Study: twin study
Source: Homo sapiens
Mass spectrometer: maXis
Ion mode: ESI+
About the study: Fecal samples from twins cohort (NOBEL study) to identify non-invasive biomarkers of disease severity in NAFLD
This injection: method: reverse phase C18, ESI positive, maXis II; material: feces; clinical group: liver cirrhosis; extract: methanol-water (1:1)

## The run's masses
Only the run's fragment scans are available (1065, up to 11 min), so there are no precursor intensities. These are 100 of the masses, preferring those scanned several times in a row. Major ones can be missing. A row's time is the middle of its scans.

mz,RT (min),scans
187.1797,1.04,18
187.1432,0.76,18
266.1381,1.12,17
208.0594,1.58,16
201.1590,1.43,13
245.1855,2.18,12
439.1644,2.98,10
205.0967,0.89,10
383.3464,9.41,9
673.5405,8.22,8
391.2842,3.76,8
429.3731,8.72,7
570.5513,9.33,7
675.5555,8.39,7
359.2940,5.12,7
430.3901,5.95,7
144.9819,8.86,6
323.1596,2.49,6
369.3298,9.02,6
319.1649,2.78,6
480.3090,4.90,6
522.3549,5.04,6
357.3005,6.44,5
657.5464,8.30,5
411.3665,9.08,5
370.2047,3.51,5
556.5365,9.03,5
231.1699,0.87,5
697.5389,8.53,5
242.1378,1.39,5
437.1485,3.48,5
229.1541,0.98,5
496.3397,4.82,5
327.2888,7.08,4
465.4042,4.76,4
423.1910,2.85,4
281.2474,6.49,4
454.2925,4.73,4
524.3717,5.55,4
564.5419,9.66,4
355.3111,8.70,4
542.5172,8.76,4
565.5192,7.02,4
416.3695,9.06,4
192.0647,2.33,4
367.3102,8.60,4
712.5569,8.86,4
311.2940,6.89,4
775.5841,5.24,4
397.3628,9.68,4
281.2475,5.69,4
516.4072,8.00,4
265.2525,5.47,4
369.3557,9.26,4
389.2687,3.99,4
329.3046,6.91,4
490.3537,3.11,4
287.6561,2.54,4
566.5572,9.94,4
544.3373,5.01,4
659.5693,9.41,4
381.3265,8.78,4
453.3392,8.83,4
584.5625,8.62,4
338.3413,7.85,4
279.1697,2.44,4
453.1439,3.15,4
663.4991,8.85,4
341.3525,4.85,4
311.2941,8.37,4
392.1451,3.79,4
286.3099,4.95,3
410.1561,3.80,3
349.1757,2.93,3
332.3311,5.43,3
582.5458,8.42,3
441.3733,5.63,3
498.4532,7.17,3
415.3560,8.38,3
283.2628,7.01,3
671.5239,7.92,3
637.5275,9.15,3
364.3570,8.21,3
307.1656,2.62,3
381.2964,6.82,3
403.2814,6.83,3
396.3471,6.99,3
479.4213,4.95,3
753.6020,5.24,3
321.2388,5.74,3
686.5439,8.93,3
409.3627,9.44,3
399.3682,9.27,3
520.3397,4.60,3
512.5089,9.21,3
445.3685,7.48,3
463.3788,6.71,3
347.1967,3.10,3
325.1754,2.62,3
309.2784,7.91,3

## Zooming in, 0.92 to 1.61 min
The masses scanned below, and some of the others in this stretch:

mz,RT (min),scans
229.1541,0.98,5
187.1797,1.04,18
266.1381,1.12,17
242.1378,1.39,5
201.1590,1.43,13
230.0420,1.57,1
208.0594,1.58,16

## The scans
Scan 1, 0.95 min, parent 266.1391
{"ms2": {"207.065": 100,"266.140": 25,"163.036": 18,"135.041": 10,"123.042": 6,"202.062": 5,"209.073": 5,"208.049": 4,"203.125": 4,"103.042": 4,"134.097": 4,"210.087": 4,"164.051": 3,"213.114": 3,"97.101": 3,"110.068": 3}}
Best ion formula, uncertain: C14H20NO4+. This scan alone may not settle the call. (p = 0.77).
Assigned peaks: 123.042: C7H7O2+; 207.065: C11H11O4+ (C3H9N lost); 266.140: precursor

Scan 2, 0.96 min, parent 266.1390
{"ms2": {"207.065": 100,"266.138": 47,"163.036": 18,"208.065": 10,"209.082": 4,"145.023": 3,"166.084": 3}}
Best ion formula, uncertain: C14H20NO4+. This scan alone may not settle the call. (p = 0.77).
Assigned peaks: 207.065: C11H11O4+ (C3H9N lost); 266.138: precursor

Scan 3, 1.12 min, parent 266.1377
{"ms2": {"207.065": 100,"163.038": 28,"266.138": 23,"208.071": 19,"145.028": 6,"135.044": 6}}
Tentatively Caffeoylcholine, C[N+](C)(C)CCOC(=O)C=Cc1ccc(O)c(O)c1 (C14H20NO4, [M]+). (p = 0.68). Likely class: Cinnamic acids and derivatives.
Structure candidates for C14H20NO4 [M]+, most likely first: Caffeoylcholine, C[N+](C)(C)CCOC(=O)C=Cc1ccc(O)c(O)c1, p=0.68; other, p=0.32
Assigned peaks: 135.044: C8H7O2+; 145.028: C9H5O2+; 163.038: C9H7O3+; 207.065: C11H11O4+ (C3H9N lost); 208.071: C11H12O4+•; 266.138: precursor

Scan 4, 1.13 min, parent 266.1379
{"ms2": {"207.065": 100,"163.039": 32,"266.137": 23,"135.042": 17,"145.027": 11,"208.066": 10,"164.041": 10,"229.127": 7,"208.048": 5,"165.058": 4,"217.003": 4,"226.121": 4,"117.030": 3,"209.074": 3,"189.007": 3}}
C14H20NO4+; most likely C14H20NO4 as [M]+. No structure assigned. This scan alone may not settle the call. (p = 0.82).
Structure candidates for C14H20NO4 [M]+, most likely first: Caffeoylcholine, C[N+](C)(C)CCOC(=O)C=Cc1ccc(O)c(O)c1, p=0.26; other, p=0.74
Assigned peaks: 135.042: C8H7O2+; 145.027: C9H5O2+; 207.065: C11H11O4+ (C3H9N lost); 266.137: precursor

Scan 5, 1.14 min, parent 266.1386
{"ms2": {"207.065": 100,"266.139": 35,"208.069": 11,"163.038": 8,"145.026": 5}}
Tentatively Caffeoylcholine, C[N+](C)(C)CCOC(=O)C=Cc1ccc(O)c(O)c1 (C14H20NO4, [M]+). (p = 0.65). Likely class: Cinnamic acids and derivatives. This scan alone may not settle the call.
Structure candidates for C14H20NO4 [M]+, most likely first: Caffeoylcholine, C[N+](C)(C)CCOC(=O)C=Cc1ccc(O)c(O)c1, p=0.65; other, p=0.35
Assigned peaks: 145.026: C9H5O2+; 163.038: C9H7O3+; 207.065: C11H11O4+ (C3H9N lost); 266.139: precursor

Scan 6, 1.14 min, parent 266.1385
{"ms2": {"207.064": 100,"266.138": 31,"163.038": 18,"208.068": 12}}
C14H20NO4+; most likely C14H20NO4 as [M]+. No structure assigned. (p = 0.87).
Structure candidates for C14H20NO4 [M]+, most likely first: Caffeoylcholine, C[N+](C)(C)CCOC(=O)C=Cc1ccc(O)c(O)c1, p=0.32; other, p=0.68
Assigned peaks: 163.038: C9H7O3+; 207.064: C11H11O4+ (C3H9N lost); 266.138: precursor

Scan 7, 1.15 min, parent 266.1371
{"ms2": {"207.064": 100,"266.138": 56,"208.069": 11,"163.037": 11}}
Tentatively Caffeoylcholine, C[N+](C)(C)CCOC(=O)C=Cc1ccc(O)c(O)c1 (C14H20NO4, [M]+). (p = 0.64). Likely class: Cinnamic acids and derivatives. This scan alone may not settle the call.
Structure candidates for C14H20NO4 [M]+, most likely first: Caffeoylcholine, C[N+](C)(C)CCOC(=O)C=Cc1ccc(O)c(O)c1, p=0.64; other, p=0.36
Assigned peaks: 207.064: C11H11O4+ (C3H9N lost); 266.138: precursor

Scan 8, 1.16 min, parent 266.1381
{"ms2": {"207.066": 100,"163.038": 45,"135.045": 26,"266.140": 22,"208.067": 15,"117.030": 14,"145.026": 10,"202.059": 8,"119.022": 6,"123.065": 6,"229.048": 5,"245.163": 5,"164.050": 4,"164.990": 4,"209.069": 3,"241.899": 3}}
The ion is C14H20NO4+. This scan alone may not settle the call.

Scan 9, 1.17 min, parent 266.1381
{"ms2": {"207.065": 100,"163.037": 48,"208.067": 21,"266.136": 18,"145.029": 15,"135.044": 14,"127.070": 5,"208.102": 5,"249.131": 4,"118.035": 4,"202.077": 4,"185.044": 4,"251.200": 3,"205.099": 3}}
C14H20NO4+; most likely C14H20NO4 as [M]+. No structure assigned. This scan alone may not settle the call. (p = 0.82).
Structure candidates for C14H20NO4 [M]+, most likely first: Caffeoylcholine, C[N+](C)(C)CCOC(=O)C=Cc1ccc(O)c(O)c1, p=0.26; other, p=0.74
Assigned peaks: 135.044: C8H7O2+; 163.037: C9H7O3+; 207.065: C11H11O4+ (C3H9N lost); 266.136: precursor

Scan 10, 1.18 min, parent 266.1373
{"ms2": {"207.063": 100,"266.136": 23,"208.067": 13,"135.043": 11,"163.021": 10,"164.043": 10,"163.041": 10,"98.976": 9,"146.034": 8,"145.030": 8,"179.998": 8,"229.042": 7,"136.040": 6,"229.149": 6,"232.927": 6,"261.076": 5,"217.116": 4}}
C14H20NO4+; most likely C14H20NO4 as [M]+. No structure assigned. This scan alone may not settle the call. (p = 0.81).
Structure candidates for C14H20NO4 [M]+, most likely first: Caffeoylcholine, C[N+](C)(C)CCOC(=O)C=Cc1ccc(O)c(O)c1, p=0.26; other, p=0.74
Assigned peaks: 135.043: C8H7O2+; 207.063: C11H11O4+ (C3H9N lost); 266.136: precursor

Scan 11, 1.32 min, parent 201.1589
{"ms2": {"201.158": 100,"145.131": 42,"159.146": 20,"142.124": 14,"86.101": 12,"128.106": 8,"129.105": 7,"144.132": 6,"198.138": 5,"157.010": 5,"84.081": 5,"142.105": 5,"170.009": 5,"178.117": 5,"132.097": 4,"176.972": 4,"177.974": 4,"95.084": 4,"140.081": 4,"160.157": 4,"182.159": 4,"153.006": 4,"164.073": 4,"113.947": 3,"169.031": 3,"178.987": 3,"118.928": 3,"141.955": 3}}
C10H21N2O2+; most likely C10H20N2O2 as [M+H]+. No structure assigned.

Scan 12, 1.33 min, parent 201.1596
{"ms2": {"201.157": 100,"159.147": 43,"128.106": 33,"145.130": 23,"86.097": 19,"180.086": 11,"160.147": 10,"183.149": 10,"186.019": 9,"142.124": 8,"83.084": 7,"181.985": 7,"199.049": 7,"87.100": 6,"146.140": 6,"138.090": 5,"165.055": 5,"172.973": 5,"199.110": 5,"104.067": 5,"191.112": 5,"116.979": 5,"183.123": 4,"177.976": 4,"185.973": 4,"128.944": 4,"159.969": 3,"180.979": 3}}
C10H21N2O2+; most likely C10H20N2O2 as [M+H]+. No structure assigned.

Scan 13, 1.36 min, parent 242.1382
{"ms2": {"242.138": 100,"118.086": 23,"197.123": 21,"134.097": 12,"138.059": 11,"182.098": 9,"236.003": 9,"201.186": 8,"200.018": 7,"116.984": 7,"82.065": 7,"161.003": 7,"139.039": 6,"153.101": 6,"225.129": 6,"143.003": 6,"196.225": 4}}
Low-mass fragments fit 118.086 C5H12NO2+, 82.065 C5H8N+.

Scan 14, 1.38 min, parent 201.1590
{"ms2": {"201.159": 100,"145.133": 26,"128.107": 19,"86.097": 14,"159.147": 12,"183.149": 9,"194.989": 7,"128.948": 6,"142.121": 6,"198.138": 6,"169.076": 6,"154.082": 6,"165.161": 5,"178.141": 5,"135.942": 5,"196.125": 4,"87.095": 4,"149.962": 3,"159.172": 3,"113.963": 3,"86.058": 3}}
[M+H]+ of C10H20N2O2; a weak lead is CCC(=O)NCCCCCNC(C)=O or something close to it. The candidate was generated in silico.

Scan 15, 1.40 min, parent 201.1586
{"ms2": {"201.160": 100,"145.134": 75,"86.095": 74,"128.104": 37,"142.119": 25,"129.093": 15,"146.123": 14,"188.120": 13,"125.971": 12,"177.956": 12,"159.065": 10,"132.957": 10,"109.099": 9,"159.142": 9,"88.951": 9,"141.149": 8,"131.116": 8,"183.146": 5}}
The ion is C10H21N2O2+. This scan alone may not settle the call. Some main peaks are unassigned, so the spectrum may be mixed.

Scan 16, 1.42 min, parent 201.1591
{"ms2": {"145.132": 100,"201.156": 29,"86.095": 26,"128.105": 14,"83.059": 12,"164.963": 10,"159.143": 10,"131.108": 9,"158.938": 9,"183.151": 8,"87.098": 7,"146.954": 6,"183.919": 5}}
C10H21N2O2+; most likely C10H20N2O2 as [M+H]+. No structure assigned. (p = 0.91). Likely class: Carboxylic acids and derivatives. This scan alone may not settle the call.
Structure candidates for C10H20N2O2 [M+H]+, most likely first: CCC(=O)NCCCCCNC(C)=O (in silico), p=0.14; other, p=0.86
Assigned peaks: 86.095: C5H12N+; 128.105: C7H14NO+ (C3H7NO lost); 145.132: C7H17N2O+ (C3H4O lost)

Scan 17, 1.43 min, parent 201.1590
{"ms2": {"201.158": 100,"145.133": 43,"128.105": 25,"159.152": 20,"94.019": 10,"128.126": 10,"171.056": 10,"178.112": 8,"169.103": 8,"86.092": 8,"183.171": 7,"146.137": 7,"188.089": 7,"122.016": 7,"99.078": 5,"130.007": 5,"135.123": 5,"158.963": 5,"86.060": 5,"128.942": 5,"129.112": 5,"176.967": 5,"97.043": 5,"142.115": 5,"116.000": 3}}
C10H21N2O2+; most likely C10H20N2O2 as [M+H]+. No structure assigned.

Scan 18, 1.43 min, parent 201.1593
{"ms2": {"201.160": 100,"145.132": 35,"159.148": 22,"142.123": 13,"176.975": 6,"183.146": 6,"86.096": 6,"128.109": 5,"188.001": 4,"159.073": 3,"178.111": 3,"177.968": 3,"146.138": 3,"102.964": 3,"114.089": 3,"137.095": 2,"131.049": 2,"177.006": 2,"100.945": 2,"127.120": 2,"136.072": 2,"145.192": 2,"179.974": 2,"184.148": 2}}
Precursor loses C2H2O to 159.148. Low-mass fragments fit 86.096 C5H12N+. Commonly read as 86.096 (leucine or isoleucine immonium), though other structures fit.

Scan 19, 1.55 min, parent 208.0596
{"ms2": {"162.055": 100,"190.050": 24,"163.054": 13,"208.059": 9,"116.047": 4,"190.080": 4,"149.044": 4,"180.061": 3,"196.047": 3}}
C10H10NO4+; most likely C10H9NO4 as [M+H]+. No structure assigned. This scan alone may not settle the call. (p = 0.88).
Assigned peaks: 162.055: C9H8NO2+ (CH2O2 lost); 208.059: precursor

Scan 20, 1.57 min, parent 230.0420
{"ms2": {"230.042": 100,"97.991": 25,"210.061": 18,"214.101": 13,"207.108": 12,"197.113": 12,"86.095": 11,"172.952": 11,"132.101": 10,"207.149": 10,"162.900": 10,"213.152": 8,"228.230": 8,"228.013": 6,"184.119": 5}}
Elutes with scan 19, and together they fit one molecule, C10H9NO4, as [M+H]+ there and [M+Na]+ here. So this ion is probably C10H9NNaO4+.

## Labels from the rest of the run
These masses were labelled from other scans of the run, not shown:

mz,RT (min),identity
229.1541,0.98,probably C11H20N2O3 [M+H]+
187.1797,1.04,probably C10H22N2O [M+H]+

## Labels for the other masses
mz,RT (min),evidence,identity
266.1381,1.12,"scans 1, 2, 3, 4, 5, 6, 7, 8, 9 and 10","tentatively Caffeoylcholine, C14H20NO4 [M]+"
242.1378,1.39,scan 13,no label
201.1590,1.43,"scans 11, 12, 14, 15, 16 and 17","tentatively CCC(=O)NCCCCCNC(C)=O or an isomer, C10H20N2O2 [M+H]+"
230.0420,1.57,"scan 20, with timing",probably [M+Na]+ of the molecule that gives 208.0594 (C10H9NO4)
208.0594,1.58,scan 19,probably C10H9NO4 [M+H]+

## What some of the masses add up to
- At 1.58 min, 2 masses probably come from one molecule, C10H9NO4: 208.0594 [M+H]+ and 230.0420 [M+Na]+.